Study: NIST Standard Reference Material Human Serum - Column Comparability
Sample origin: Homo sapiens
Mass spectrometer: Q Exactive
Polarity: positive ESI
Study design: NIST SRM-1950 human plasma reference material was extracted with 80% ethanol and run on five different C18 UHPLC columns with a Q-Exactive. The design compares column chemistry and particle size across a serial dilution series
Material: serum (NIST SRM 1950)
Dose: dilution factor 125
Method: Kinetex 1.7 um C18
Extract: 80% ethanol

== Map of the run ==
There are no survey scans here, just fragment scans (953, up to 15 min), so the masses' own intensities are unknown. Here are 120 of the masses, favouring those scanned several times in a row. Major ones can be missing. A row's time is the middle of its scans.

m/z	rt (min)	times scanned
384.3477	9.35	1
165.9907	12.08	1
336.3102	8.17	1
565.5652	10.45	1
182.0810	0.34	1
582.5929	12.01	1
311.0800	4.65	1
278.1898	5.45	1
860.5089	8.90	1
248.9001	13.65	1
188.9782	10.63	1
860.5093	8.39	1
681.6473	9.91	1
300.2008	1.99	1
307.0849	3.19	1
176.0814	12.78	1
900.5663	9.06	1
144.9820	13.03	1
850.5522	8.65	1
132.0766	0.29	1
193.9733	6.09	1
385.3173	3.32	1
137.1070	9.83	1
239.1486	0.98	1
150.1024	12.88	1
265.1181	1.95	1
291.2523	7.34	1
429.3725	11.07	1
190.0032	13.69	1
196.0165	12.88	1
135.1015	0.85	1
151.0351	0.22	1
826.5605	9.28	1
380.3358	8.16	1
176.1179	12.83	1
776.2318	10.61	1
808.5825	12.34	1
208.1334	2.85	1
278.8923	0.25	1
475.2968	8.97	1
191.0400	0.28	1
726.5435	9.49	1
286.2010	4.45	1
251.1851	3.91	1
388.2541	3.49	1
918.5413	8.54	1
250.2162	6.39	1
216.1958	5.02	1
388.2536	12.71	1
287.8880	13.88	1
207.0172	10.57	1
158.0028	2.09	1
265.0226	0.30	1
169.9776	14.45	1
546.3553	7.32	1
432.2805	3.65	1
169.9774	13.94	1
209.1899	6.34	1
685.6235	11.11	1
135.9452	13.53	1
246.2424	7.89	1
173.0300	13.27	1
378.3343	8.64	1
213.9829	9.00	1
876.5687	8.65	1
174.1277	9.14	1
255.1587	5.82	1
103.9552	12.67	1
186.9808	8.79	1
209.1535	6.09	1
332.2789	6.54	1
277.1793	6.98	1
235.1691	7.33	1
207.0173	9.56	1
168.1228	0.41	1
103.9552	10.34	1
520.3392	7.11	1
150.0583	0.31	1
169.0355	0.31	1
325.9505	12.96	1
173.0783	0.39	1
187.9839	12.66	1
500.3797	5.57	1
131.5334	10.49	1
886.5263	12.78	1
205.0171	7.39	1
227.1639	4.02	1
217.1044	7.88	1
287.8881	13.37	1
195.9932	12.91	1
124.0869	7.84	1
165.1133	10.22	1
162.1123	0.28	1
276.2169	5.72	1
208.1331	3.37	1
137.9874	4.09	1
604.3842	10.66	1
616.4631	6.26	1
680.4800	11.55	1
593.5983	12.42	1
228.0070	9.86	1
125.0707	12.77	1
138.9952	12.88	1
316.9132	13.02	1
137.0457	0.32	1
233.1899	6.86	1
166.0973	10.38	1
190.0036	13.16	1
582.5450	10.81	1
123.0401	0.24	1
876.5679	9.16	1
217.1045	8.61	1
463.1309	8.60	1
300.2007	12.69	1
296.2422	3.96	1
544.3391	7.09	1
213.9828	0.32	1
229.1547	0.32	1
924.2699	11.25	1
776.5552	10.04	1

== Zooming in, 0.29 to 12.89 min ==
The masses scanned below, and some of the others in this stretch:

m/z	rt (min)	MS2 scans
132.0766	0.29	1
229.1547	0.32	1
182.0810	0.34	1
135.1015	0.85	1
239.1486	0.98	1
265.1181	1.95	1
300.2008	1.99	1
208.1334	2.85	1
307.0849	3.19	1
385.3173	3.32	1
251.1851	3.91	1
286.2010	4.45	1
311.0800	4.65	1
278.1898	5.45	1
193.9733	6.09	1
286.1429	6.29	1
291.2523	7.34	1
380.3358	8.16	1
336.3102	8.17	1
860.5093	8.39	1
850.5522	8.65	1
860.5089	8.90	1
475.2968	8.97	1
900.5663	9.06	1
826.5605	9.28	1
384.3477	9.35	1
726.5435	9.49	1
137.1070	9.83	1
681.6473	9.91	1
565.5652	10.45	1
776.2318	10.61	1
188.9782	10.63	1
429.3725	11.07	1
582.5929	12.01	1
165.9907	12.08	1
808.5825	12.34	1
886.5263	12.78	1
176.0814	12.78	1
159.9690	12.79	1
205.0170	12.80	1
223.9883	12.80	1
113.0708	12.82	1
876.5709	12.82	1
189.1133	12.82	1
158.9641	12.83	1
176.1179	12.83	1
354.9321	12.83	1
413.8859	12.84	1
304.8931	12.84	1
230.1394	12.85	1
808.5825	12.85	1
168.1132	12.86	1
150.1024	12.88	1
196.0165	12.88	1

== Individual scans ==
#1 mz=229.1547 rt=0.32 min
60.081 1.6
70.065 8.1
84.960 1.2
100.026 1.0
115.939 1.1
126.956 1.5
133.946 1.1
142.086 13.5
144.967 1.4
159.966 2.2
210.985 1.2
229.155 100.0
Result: The ion is C11H21N2O3+.
Annotated peaks: 60.081 = C3H10N+ (loss of C8H11NO3) | 70.065 = C4H8N+ (loss of C7H13NO3) | 142.086 = C7H12NO2+ (loss of C4H9NO) | 229.155 = C11H21N2O3+ precursor
Candidates for C11H20N2O3 [M]+, with the chance of each: Tmap, CC(C(=O)N1CCCC1C(=O)[O-])[N+](C)(C)C 15% | not listed 85%

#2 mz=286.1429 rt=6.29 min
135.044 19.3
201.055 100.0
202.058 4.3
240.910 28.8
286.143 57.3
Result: The ion is C17H20NO3+. Likely class: Benzodioxoles.
Annotated peaks: 135.044 = C8H7O2+ (loss of C9H13NO) | 201.055 = C12H9O3+ (loss of C5H11N) | 286.143 = C17H20NO3+ precursor

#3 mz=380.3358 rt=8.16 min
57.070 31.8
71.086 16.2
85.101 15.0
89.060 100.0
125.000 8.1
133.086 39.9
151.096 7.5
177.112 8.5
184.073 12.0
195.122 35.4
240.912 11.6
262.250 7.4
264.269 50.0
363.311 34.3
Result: The ion is C20H46NO5+.
Annotated peaks: 57.070 = C4H9+ | 71.086 = C5H11+ | 85.101 = C6H13+ | 151.096 = C6H15O4+ | 195.122 = C8H19O5+ (loss of C12H27N) | 264.269 = C18H34N+ | 363.311 = C20H43O5+ (loss of NH3)

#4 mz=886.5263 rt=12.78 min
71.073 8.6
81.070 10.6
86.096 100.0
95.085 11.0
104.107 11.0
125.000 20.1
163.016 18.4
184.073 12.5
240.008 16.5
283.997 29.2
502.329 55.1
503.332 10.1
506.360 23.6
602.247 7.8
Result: Not annotated.

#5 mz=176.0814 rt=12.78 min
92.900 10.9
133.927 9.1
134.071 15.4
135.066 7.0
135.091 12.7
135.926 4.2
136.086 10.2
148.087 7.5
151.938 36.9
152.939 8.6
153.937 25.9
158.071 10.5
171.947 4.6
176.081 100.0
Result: Best ion formula, uncertain: C9H10N3O+.

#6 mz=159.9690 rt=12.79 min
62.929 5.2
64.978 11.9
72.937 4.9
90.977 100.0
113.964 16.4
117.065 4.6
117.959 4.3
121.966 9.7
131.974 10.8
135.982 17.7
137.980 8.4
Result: Reads as inorganic or metal-containing ion.

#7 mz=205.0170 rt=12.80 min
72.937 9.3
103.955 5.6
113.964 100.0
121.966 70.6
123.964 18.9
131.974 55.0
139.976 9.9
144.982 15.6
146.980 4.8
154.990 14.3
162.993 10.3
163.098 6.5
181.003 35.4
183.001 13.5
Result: Reads as iron adduct ion (FeC7H9N4+).

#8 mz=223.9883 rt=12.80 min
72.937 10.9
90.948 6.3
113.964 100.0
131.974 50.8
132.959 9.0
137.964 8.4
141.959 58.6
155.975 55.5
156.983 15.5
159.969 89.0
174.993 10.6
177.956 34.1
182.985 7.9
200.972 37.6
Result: Reads as inorganic or metal-containing ion.

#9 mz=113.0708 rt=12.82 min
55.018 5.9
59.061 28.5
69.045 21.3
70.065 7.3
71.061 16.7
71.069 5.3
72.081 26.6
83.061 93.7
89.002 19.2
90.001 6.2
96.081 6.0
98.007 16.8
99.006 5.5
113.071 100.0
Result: Ion C5H9N2O+, likely [M+H]+ of C5H8N2O; structure open.
Annotated peaks: 55.018 = C3H3O+ (loss of C2H6N2) | 59.061 = C2H7N2+ (loss of C3H2O) | 69.045 = C3H5N2+ (loss of C2H4O) | 70.065 = C4H8N+ (loss of HNCO) | 71.061 = C3H7N2+ (loss of C2H2O) | 83.061 = C4H7N2+ (loss of CH2O) | 113.071 = C5H9N2O+ precursor

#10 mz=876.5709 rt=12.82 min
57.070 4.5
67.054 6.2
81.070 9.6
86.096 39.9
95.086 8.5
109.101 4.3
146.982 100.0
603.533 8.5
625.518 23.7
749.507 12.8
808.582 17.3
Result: Not annotated.

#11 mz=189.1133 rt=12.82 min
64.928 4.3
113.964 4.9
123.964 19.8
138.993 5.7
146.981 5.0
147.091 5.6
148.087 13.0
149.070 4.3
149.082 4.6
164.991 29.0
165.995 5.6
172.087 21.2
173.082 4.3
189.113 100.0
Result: The ion is C10H13N4+. This scan alone may not settle the call.

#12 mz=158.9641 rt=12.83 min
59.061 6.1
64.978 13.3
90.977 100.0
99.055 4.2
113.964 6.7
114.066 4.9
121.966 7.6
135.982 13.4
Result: Reads as salt cluster ion.

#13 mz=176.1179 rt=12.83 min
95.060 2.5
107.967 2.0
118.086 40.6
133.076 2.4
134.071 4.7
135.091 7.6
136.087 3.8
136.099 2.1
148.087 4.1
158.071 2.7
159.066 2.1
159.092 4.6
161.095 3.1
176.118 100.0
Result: Best ion formula, uncertain: C10H14N3+.

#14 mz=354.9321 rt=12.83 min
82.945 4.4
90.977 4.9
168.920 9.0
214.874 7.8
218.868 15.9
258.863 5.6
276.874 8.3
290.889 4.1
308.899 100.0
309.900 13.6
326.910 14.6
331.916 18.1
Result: Reads as inorganic or metal-containing ion.

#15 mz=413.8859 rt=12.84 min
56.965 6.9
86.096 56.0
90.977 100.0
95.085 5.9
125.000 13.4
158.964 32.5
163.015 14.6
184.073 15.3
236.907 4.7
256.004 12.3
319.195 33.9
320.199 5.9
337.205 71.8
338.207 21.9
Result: Reads as inorganic or metal-containing ion. This scan alone may not settle the call.

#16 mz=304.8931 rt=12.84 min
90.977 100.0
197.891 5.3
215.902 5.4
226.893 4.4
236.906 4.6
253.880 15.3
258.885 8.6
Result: Reads as inorganic or metal-containing ion.

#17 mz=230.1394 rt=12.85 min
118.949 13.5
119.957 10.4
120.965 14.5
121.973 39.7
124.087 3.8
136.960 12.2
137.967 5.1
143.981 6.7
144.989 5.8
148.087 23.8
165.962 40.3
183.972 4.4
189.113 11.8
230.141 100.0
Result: Best ion formula, uncertain: C12H16N5+. This scan alone may not settle the call.

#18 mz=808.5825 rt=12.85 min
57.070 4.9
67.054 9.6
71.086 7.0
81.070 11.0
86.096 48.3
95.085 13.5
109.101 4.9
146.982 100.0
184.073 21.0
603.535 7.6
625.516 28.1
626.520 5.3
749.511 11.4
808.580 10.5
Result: Best ion formula, uncertain: C44H84NNaO8P+. Likely class: Glycerophospholipids.
Annotated peaks: 57.070 = C4H9+ | 67.054 = C5H7+ | 71.086 = C5H11+ | 81.070 = C6H9+ | 86.096 = C5H12N+ | 95.085 = C7H11+ | 109.101 = C8H13+ | 146.982 = C2H5NaO4P+ | 603.535 = C39H71O4+ | 749.511 = C41H75NaO8P+ (loss of C3H9N) | 808.580 = C44H84NNaO8P+ precursor

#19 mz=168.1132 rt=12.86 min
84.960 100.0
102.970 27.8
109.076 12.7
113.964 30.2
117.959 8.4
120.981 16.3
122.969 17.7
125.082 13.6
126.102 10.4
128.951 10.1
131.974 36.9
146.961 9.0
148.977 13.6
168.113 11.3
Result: The ion is C8H14N3O+. Another ion of the same compound would help confirm this. Much of the strong signal is not assigned to this ion.

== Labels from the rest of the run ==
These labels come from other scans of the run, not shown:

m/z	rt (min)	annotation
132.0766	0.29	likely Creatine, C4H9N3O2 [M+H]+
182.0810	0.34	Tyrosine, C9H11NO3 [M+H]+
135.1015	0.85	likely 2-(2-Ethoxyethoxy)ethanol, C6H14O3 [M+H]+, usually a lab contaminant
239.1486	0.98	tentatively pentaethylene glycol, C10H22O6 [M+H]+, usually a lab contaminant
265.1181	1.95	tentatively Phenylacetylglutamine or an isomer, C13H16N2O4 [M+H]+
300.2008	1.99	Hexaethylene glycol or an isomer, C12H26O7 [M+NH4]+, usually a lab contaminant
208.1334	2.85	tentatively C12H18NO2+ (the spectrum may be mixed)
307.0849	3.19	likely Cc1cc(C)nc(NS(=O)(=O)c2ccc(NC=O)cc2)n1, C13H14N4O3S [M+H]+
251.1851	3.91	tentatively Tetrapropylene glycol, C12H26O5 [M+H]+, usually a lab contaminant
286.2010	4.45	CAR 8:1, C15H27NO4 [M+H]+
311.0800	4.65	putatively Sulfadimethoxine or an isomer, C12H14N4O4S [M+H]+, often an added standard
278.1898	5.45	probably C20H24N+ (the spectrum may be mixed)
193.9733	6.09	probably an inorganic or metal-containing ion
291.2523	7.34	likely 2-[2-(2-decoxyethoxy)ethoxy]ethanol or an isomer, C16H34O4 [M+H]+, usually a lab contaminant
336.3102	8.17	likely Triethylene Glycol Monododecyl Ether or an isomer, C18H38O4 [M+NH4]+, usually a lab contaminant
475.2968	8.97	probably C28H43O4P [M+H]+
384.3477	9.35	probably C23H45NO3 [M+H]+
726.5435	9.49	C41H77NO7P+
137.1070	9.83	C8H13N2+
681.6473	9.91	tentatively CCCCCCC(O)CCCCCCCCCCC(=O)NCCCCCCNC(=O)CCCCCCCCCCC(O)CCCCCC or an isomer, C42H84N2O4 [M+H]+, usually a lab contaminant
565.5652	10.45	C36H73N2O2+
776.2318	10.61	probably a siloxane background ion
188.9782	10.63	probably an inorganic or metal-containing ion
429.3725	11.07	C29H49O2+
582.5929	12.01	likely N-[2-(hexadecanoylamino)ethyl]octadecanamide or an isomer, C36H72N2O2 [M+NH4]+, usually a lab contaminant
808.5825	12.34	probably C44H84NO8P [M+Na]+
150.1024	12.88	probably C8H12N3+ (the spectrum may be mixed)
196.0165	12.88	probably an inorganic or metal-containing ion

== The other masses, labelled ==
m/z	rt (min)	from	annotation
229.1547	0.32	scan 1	C11H21N2O3+
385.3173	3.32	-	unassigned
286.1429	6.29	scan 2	C17H20NO3+
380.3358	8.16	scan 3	C20H46NO5+
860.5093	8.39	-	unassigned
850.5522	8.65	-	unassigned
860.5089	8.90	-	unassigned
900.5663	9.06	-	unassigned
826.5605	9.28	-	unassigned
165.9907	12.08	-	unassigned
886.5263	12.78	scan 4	unassigned
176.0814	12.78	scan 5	tentatively C9H10N3O+
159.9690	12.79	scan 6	probably an inorganic or metal-containing ion
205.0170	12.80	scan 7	probably an iron adduct ion
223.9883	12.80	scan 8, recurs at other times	probably an inorganic or metal-containing ion (perhaps background, or a peak's tail)
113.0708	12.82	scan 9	probably C5H8N2O [M+H]+
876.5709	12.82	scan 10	unassigned
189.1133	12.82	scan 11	probably C10H13N4+
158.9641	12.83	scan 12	probably a salt cluster ion
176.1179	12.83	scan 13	tentatively C10H14N3+
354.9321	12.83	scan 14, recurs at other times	probably an inorganic or metal-containing ion (perhaps background, or a peak's tail)
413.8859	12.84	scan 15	probably an inorganic or metal-containing ion
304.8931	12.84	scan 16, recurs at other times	probably an inorganic or metal-containing ion (perhaps background, or a peak's tail)
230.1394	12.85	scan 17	tentatively C12H16N5+
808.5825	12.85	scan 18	tentatively C44H84NNaO8P+
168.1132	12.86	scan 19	probably C8H14N3O+ (the spectrum may be mixed)